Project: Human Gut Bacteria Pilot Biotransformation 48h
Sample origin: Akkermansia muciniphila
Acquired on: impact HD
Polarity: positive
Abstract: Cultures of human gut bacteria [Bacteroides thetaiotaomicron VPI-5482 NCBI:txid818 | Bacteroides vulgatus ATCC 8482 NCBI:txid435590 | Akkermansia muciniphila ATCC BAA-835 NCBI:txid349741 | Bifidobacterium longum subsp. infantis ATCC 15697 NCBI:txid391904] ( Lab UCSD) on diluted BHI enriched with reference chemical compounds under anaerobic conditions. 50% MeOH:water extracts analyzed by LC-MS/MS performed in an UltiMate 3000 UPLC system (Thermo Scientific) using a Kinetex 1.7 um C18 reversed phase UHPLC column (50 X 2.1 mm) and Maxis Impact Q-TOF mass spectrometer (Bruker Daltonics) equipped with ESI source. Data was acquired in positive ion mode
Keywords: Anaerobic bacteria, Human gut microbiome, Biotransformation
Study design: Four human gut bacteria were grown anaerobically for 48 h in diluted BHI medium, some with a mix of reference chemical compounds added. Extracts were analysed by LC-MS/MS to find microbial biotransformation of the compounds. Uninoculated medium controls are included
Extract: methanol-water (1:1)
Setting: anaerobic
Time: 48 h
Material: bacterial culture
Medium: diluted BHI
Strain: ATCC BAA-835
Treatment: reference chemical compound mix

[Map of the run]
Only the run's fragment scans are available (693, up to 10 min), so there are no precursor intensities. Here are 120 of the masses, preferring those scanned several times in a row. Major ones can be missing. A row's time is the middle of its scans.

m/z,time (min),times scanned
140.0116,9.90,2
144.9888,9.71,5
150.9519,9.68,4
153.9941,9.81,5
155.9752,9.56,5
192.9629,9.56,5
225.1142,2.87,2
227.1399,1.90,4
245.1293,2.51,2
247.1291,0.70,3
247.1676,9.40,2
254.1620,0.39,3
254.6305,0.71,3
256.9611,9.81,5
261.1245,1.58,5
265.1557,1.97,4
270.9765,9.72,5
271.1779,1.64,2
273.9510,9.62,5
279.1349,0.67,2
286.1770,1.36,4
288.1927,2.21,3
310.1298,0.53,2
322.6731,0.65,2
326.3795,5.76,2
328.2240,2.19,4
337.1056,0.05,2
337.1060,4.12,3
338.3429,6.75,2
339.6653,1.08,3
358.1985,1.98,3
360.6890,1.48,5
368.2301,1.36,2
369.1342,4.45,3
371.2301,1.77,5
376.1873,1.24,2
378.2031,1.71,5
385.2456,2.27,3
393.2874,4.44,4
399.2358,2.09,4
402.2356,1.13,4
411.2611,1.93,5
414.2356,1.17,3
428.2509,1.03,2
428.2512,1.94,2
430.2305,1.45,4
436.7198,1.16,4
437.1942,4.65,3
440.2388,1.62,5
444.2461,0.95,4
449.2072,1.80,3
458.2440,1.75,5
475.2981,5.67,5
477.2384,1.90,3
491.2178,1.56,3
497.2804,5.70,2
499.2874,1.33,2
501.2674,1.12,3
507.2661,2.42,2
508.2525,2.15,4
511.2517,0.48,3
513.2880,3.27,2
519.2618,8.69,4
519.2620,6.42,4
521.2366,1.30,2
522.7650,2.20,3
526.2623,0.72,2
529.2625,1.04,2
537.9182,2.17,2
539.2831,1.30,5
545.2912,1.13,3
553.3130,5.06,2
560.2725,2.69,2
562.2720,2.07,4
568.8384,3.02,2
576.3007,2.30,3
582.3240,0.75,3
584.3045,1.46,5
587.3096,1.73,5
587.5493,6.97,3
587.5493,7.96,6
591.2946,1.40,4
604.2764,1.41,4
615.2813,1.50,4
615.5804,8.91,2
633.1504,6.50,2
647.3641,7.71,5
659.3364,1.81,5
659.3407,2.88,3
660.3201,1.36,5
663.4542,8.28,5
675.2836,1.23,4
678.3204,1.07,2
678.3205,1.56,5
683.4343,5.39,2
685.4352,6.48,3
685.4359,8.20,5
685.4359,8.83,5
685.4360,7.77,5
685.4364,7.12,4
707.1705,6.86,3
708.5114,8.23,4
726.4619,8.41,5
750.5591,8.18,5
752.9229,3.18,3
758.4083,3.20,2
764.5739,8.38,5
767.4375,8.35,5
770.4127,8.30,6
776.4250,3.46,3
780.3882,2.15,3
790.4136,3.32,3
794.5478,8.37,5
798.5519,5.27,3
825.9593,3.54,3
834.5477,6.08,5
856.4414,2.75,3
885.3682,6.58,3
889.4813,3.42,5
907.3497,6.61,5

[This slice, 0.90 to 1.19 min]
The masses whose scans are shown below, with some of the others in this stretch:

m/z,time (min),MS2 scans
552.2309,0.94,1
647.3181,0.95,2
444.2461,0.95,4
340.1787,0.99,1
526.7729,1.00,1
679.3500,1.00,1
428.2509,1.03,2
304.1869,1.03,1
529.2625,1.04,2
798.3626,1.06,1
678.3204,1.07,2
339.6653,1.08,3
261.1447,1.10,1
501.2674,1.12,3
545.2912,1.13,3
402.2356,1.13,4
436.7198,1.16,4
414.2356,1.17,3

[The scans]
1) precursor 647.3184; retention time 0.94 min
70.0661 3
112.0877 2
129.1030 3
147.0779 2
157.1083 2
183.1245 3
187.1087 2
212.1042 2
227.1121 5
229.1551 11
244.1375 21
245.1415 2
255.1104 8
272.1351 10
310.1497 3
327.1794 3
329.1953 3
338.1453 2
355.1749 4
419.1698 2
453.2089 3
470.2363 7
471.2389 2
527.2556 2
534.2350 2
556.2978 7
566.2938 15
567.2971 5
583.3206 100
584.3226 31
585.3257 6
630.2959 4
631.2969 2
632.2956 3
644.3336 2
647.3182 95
Best ion formula, uncertain: C26H47N8O9S+.

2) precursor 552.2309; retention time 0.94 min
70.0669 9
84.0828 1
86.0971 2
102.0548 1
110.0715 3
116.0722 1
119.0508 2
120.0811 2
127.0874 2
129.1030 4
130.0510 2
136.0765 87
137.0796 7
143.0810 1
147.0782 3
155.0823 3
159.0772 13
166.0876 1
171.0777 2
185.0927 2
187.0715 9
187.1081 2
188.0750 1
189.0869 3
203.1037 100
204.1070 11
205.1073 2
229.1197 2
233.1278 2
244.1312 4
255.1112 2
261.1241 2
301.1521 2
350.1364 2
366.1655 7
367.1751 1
Tentatively CC(NC(=O)C(N)CC(=O)O)C(=O)NC(Cc1ccc(O)cc1)C(=O)N1CCCC1C(=O)NC(CO)C(=O)O or a related isomer (C24H33N5O10, [M+H]+). Likely class: Polypeptides.
Fragment ions: 244.1312 = C10H18N3O4+ | 203.1037 = C8H15N2O4+ | 159.0772 = C6H11N2O3+ | 136.0765 = C8H10NO+

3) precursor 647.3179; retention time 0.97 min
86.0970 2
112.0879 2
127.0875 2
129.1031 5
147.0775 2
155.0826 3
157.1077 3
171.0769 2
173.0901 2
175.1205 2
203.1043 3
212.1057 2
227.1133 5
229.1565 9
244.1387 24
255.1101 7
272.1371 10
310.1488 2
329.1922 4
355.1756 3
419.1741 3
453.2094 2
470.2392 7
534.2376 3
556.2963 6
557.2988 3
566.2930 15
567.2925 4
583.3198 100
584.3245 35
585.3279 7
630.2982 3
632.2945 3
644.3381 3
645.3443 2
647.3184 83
Best ion formula, uncertain: C26H47N8O9S+.

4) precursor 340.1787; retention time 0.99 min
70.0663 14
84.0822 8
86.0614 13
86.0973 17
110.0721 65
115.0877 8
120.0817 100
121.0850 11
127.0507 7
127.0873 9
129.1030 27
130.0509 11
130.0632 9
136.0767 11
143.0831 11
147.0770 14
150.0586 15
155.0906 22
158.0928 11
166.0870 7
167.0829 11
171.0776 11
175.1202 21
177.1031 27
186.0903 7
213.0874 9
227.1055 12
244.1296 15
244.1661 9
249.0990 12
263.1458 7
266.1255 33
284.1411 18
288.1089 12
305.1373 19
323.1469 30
Low-mass fragments fit 167.0829 C8H11N2O2+, 158.0928 C6H12N3O2+, 136.0767 C8H10NO+, 130.0509 C5H8NO3+, 129.1030 C6H13N2O+, 127.0873 C6H11N2O+, 127.0507 C5H7N2O2+, 120.0817 C8H10N+, 115.0877 C5H11N2O+, 110.0721 C5H8N3+, 86.0973 C5H12N+. Often a marker: 120.0817 (phenylalanine immonium), 110.0721 (histidine immonium), 86.0973 (leucine or isoleucine immonium); isomers are possible.

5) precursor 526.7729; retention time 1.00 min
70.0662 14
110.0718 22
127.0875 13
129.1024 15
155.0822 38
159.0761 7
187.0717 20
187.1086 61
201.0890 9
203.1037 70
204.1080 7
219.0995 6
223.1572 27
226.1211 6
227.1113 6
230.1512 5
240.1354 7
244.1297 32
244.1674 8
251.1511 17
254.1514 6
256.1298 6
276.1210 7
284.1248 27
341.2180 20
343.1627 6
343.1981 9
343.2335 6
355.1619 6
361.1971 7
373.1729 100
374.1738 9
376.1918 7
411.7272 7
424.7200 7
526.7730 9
Low-mass fragments fit 127.0875 C6H11N2O+, 110.0718 C5H8N3+, 70.0662 C4H8N+. Often a marker: 110.0718 (histidine immonium); isomers are possible.

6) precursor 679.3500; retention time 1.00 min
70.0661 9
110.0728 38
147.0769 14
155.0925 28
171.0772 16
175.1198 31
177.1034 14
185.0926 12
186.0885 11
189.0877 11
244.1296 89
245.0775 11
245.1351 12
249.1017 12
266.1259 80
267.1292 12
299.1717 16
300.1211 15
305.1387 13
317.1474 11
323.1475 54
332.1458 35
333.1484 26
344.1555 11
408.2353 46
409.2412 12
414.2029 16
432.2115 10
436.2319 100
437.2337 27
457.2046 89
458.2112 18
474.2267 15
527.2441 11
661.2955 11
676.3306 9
Low-mass fragments fit 171.0772 C7H11N2O3+, 147.0769 C5H11N2O3+, 70.0661 C4H8N+.

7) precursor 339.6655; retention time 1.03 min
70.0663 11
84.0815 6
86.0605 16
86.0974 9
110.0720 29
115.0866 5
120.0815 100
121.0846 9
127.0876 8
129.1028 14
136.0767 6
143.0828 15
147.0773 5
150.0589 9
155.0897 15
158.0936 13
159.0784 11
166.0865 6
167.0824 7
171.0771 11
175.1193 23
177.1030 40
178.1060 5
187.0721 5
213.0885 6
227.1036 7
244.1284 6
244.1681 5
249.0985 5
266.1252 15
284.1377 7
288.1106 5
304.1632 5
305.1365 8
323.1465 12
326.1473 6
Low-mass fragments fit 136.0767 C8H10NO+, 129.1028 C6H13N2O+, 127.0876 C6H11N2O+, 120.0815 C8H10N+, 115.0866 C5H11N2O+, 110.0720 C5H8N3+, 86.0974 C5H12N+, 86.0605 C4H8NO+, 84.0815 C5H10N+. Often a marker: 120.0815 (phenylalanine immonium), 110.0720 (histidine immonium); isomers are possible.

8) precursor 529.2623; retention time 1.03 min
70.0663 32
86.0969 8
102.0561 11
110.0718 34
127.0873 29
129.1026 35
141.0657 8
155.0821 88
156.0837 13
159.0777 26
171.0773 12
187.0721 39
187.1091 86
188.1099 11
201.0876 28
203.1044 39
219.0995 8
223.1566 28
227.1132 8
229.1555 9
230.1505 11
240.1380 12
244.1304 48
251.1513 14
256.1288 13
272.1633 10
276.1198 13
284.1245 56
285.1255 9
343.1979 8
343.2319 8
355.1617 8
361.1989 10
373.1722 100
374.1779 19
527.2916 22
Likely formula C22H36N6O9 ([M+H]+, ion C22H37N6O9+).
Fragment ions: 343.2319 = C11H31N6O6+ | 343.1979 = C14H31O9+ | 284.1245 = C10H16N6O4+• | 276.1198 = C10H18N3O6+ | 244.1304 = C10H18N3O4+ | 230.1505 = C10H20N3O3+ | 229.1555 = C11H21N2O3+ | 227.1132 = C8H19O7+ | 223.1566 = C11H19N4O+ | 201.0876 = C8H13N2O4+ | 187.1091 = C8H15N2O3+ | 187.0721 = C7H11N2O4+ | 171.0773 = C7H11N2O3+ | 159.0777 = C6H11N2O3+ | 155.0821 = C7H11N2O2+ | 129.1026 = C6H13N2O+ | 127.0873 = C6H11N2O+ | 110.0718 = C5H8N3+ | 102.0561 = C4H8NO2+ | 86.0969 = C5H12N+ | 70.0663 = C4H8N+

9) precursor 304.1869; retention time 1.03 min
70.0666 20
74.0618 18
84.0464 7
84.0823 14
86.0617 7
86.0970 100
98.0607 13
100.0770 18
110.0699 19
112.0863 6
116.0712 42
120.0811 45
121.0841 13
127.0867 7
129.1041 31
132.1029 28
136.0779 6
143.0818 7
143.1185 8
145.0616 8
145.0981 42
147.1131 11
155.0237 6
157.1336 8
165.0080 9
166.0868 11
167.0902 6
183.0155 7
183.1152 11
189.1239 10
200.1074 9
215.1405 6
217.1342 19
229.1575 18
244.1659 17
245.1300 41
Likely formula C13H25N3O5 ([M+H]+, ion C13H26N3O5+).
Fragment ions: 215.1405 = C10H19N2O3+ | 189.1239 = C8H17N2O3+ | 166.0868 = C9H12NO2+ | 157.1336 = C8H17N2O+ | 147.1131 = C6H15N2O2+ | 145.0981 = C6H13N2O2+ | 145.0616 = C5H9N2O3+ | 143.1185 = C7H15N2O+ | 143.0818 = C6H11N2O2+ | 132.1029 = C6H14NO2+ | 127.0867 = C6H11N2O+ | 120.0811 = C8H10N+ | 116.0712 = C5H10NO2+ | 100.0770 = C5H10NO+ | 98.0607 = C5H8NO+ | 86.0970 = C5H12N+ | 84.0823 = C5H10N+

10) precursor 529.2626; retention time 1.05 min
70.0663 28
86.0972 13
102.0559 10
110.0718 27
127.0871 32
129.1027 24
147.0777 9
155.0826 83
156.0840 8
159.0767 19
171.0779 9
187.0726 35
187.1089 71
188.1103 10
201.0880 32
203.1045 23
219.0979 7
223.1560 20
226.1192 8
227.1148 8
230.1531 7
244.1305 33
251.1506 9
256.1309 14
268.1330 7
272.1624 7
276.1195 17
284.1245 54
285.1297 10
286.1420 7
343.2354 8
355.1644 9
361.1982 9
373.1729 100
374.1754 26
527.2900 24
Likely formula C22H36N6O9 ([M+H]+, ion C22H37N6O9+).
Fragment ions: 373.1729 = C15H25N4O7+ | 361.1982 = C16H29N2O7+ | 355.1644 = C15H23N4O6+ | 343.2354 = C16H31N4O4+ | 286.1420 = C12H20N3O5+ | 272.1624 = C12H22N3O4+ | 256.1309 = C11H18N3O4+ | 251.1506 = C11H23O6+ | 244.1305 = C10H18N3O4+ | 226.1192 = C10H16N3O3+ | 201.0880 = C8H13N2O4+ | 187.1089 = C8H15N2O3+ | 187.0726 = C7H11N2O4+ | 171.0779 = C7H11N2O3+ | 159.0767 = C6H11N2O3+ | 155.0826 = C7H11N2O2+ | 147.0777 = C5H11N2O3+ | 129.1027 = C6H13N2O+ | 127.0871 = C6H11N2O+ | 110.0718 = C5H8N3+ | 102.0559 = C4H8NO2+ | 86.0972 = C5H12N+ | 70.0663 = C4H8N+

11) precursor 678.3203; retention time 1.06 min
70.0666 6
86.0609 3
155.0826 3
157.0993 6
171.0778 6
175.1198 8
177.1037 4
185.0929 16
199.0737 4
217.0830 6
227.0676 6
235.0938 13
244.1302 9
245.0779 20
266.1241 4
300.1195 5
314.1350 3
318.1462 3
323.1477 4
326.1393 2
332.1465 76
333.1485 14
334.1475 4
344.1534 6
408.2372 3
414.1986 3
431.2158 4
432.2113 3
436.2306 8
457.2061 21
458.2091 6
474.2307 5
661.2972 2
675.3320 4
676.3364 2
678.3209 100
Formula candidates: C40H44N3O7+ 0.28. Low-mass fragments fit 171.0778 C7H11N2O3+.

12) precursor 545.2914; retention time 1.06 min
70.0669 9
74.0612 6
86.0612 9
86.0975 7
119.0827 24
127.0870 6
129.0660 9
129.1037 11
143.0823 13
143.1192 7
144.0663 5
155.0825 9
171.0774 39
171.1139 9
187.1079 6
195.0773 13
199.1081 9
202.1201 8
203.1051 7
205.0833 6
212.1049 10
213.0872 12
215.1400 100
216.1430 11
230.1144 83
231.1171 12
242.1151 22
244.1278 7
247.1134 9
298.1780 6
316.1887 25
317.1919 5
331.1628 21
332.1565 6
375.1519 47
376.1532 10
Likely formula C23H40N6O9 ([M+H]+, ion C23H41N6O9+).
Structure candidates for C23H40N6O9 [M+H]+, most likely first: CC(C)C(NC(=O)C1CCCN1C(=O)C(NC(=O)C(CCC(N)=O)NC(=O)C(N)C(C)O)C(C)O)C(=O)O (in silico) (12%) | other (88%)
Fragment ions: 375.1519 = C14H23N4O8+ | 331.1628 = C13H23N4O6+ | 316.1887 = C14H26N3O5+ | 298.1780 = C14H24N3O4+ | 247.1134 = C18H15O+ | 244.1278 = C5H18N5O6+ | 242.1151 = C10H16N3O4+ | 230.1144 = C9H16N3O4+ | 215.1400 = C10H19N2O3+ | 213.0872 = C7H11N5O3+• | 212.1049 = C9H14N3O3+ | 205.0833 = C7H13N2O5+ | 203.1051 = C9H11N6+ | 202.1201 = C8H16N3O3+ | 199.1081 = C9H15N2O3+ | 195.0773 = C9H11N2O3+ | 171.1139 = C8H15N2O2+ | 171.0774 = C7H11N2O3+ | 155.0825 = C7H11N2O2+ | 144.0663 = C6H10NO3+ | 143.1192 = C7H15N2O+ | 143.0823 = C6H11N2O2+ | 129.1037 = C6H13N2O+ | 129.0660 = C5H9N2O2+ | 127.0870 = C6H11N2O+ | 119.0827 = C4H11N2O2+ | 86.0975 = C5H12N+ | 86.0612 = C4H8NO+ | 74.0612 = C3H8NO+

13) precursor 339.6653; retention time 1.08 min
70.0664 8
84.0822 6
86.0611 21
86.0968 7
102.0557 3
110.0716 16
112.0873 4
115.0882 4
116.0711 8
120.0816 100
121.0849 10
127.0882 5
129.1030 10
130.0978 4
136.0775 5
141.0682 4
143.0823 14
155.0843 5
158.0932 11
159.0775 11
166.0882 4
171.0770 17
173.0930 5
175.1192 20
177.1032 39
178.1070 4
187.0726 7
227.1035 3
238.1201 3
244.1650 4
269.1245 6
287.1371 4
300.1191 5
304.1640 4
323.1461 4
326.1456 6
Low-mass fragments fit 129.1030 C6H13N2O+, 120.0816 C8H10N+, 116.0711 C5H10NO2+, 110.0716 C5H8N3+, 86.0968 C5H12N+, 86.0611 C4H8NO+. Often a marker: 120.0816 (phenylalanine immonium), 110.0716 (histidine immonium); isomers are possible.

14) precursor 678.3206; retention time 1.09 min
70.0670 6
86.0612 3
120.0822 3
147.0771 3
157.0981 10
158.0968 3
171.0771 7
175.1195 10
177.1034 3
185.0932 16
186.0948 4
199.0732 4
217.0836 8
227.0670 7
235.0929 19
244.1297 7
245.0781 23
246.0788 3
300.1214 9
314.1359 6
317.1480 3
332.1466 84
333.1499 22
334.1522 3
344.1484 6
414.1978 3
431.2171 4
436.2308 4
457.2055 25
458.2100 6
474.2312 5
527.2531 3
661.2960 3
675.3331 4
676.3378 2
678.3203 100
Formula candidates: C40H44N3O7+ 0.24. Low-mass fragments fit 171.0771 C7H11N2O3+, 157.0981 C7H13N2O2+.

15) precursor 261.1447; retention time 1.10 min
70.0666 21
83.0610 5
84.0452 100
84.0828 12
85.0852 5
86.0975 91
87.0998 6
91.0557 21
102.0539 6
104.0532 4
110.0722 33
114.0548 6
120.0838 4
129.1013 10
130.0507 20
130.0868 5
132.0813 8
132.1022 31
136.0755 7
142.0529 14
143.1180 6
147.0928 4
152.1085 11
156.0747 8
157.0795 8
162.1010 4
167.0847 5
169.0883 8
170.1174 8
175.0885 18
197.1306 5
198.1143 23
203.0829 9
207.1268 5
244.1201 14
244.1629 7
Tentatively gamma-Glutamylleucine, CC(C)CC(NC(=O)CCC(N)C(=O)O)C(=O)O or a related isomer (C11H20N2O5, [M+H]+). Likely class: Carboxylic acids and derivatives.
Structure candidates for C11H20N2O5 [M+H]+, most likely first: gamma-Glutamylleucine, CC(C)CC(NC(=O)CCC(N)C(=O)O)C(=O)O (37%) | gamma-Glu-Ile, CCC(C)C(NC(=O)CCC(N)C(=O)O)C(=O)O (27%) | Glu-Leu, CC(C)CC(NC(=O)C(N)CCC(=O)O)C(=O)O (10%) | other (26%)
Fragment ions: 244.1201 = C11H18NO5+ | 198.1143 = C10H16NO3+ | 197.1306 = C10H17N2O2+ | 175.0885 = C10H11N2O+ | 152.1085 = C9H14NO+ | 143.1180 = C7H15N2O+ | 142.0529 = C9H6N2+• | 132.1022 = C6H14NO2+ | 132.0813 = C9H10N+ | 130.0868 = C6H12NO2+ | 130.0507 = C5H8NO3+ | 114.0548 = C5H8NO2+ | 91.0557 = C7H7+ | 86.0975 = C5H12N+ | 84.0452 = C4H6NO+ | 83.0610 = C4H7N2+

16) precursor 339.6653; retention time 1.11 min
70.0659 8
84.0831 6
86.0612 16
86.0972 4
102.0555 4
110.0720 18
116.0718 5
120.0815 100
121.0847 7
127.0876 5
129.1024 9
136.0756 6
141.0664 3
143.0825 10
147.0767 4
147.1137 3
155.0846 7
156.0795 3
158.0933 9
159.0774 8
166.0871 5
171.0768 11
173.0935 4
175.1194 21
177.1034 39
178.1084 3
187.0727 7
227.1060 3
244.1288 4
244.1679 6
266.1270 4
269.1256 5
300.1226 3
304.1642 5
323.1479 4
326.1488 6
Low-mass fragments fit 120.0815 C8H10N+, 110.0720 C5H8N3+, 86.0612 C4H8NO+, 70.0659 C4H8N+. Often a marker: 120.0815 (phenylalanine immonium), 110.0720 (histidine immonium); isomers are possible.

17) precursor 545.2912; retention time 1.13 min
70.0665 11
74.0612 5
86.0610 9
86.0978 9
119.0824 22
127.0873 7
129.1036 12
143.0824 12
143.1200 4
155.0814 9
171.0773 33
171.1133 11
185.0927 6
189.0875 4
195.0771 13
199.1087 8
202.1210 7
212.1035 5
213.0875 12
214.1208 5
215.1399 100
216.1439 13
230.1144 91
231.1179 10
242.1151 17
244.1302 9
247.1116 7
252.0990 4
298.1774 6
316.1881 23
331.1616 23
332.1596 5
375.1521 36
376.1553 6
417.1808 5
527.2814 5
Likely formula C23H40N6O9 ([M+H]+, ion C23H41N6O9+).
Structure candidates for C23H40N6O9 [M+H]+, most likely first: CC(C)C(NC(=O)C1CCCN1C(=O)C(NC(=O)C(CCC(N)=O)NC(=O)C(N)C(C)O)C(C)O)C(=O)O (in silico) (12%) | other (88%)
Fragment ions: 375.1521 = C14H23N4O8+ | 316.1881 = C14H26N3O5+ | 298.1774 = C14H24N3O4+ | 252.0990 = C11H14N3O4+ | 244.1302 = C10H18N3O4+ | 242.1151 = C10H16N3O4+ | 230.1144 = C9H16N3O4+ | 215.1399 = C10H19N2O3+ | 214.1208 = C9H16N3O3+ | 213.0875 = C9H13N2O4+ | 212.1035 = C9H14N3O3+ | 199.1087 = C9H15N2O3+ | 195.0771 = C9H11N2O3+ | 189.0875 = C7H13N2O4+ | 185.0927 = C8H13N2O3+ | 171.1133 = C8H15N2O2+ | 171.0773 = C7H11N2O3+ | 143.0824 = C6H11N2O2+ | 129.1036 = C6H13N2O+ | 127.0873 = C6H11N2O+ | 119.0824 = C4H11N2O2+ | 86.0978 = C5H12N+ | 86.0610 = C4H8NO+ | 74.0612 = C3H8NO+ | 70.0665 = C4H8N+

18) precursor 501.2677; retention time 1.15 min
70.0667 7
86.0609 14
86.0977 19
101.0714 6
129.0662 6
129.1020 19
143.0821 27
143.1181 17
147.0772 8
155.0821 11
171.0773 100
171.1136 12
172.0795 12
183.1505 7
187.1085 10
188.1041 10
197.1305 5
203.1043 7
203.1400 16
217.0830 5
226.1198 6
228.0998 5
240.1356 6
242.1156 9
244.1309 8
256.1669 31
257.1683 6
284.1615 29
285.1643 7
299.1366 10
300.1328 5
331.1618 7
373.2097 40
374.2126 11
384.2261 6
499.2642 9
Likely formula C21H36N6O8 ([M+H]+, ion C21H37N6O8+).
Structure candidates for C21H36N6O8 [M+H]+, most likely first: CCC(C)C(NC(=O)CNC(=O)C1CC(O)CN1C(=O)C(C)NC(=O)CN)C(=O)NC(C)C(=O)O (in silico) (11%) | other (89%)
Fragment ions: 384.2261 = C17H30N5O5+ | 373.2097 = C16H29N4O6+ | 331.1618 = C13H23N4O6+ | 300.1328 = C11H18N5O5+ | 299.1366 = C12H19N4O5+ | 284.1615 = C13H22N3O4+ | 256.1669 = C12H22N3O3+ | 244.1309 = C10H18N3O4+ | 242.1156 = C10H16N3O4+ | 240.1356 = C11H18N3O3+ | 228.0998 = C9H14N3O4+ | 226.1198 = C10H16N3O3+ | 217.0830 = C8H13N2O5+ | 203.1400 = C9H19N2O3+ | 197.1305 = C10H17N2O2+ | 188.1041 = C7H14N3O3+ | 187.1085 = C8H15N2O3+ | 183.1505 = C10H19N2O+ | 171.1136 = C8H15N2O2+ | 171.0773 = C7H11N2O3+ | 155.0821 = C7H11N2O2+ | 147.0772 = C5H11N2O3+ | 143.1181 = C7H15N2O+ | 143.0821 = C6H11N2O2+ | 129.0662 = C5H9N2O2+ | 101.0714 = C4H9N2O+ | 86.0977 = C5H12N+ | 86.0609 = C4H8NO+

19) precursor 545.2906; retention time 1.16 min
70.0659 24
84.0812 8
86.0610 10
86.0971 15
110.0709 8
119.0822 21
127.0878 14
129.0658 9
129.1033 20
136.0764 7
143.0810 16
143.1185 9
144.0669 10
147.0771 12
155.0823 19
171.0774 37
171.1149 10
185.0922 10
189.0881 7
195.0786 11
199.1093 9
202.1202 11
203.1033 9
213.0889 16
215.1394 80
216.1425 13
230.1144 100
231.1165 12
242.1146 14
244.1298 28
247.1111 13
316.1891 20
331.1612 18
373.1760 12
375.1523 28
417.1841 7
Low-mass fragments fit 171.0774 C7H11N2O3+, 155.0823 C7H11N2O2+, 147.0771 C5H11N2O3+, 144.0669 C6H10NO3+, 136.0764 C8H10NO+, 129.1033 C6H13N2O+, 127.0878 C6H11N2O+, 119.0822 C4H11N2O2+, 86.0971 C5H12N+, 86.0610 C4H8NO+, 84.0812 C5H10N+, 70.0659 C4H8N+. Often a marker: 70.0659 (proline immonium); isomers are possible.

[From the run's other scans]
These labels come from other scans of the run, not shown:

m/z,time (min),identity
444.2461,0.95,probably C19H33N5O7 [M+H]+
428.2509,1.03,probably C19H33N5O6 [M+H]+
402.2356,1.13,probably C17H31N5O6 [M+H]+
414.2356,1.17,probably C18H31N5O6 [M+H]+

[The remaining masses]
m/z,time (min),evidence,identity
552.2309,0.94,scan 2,"tentatively CC(NC(=O)C(N)CC(=O)O)C(=O)NC(Cc1ccc(O)cc1)C(=O)N1CCCC1C(=O)NC(CO)C(=O)O or an isomer, C24H33N5O10 [M+H]+"
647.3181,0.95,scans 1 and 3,tentatively C26H47N8O9S+
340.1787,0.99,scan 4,unlabelled
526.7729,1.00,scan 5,unlabelled
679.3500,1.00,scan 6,unlabelled
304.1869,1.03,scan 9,probably C13H25N3O5 [M+H]+
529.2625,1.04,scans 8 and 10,probably C22H36N6O9 [M+H]+
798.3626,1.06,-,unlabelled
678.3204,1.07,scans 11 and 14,unlabelled
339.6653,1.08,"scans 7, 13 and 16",unlabelled
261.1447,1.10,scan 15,"tentatively gamma-Glutamylleucine or an isomer, C11H20N2O5 [M+H]+"
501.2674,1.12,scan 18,probably C21H36N6O8 [M+H]+
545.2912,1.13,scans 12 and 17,probably C23H40N6O9 [M+H]+
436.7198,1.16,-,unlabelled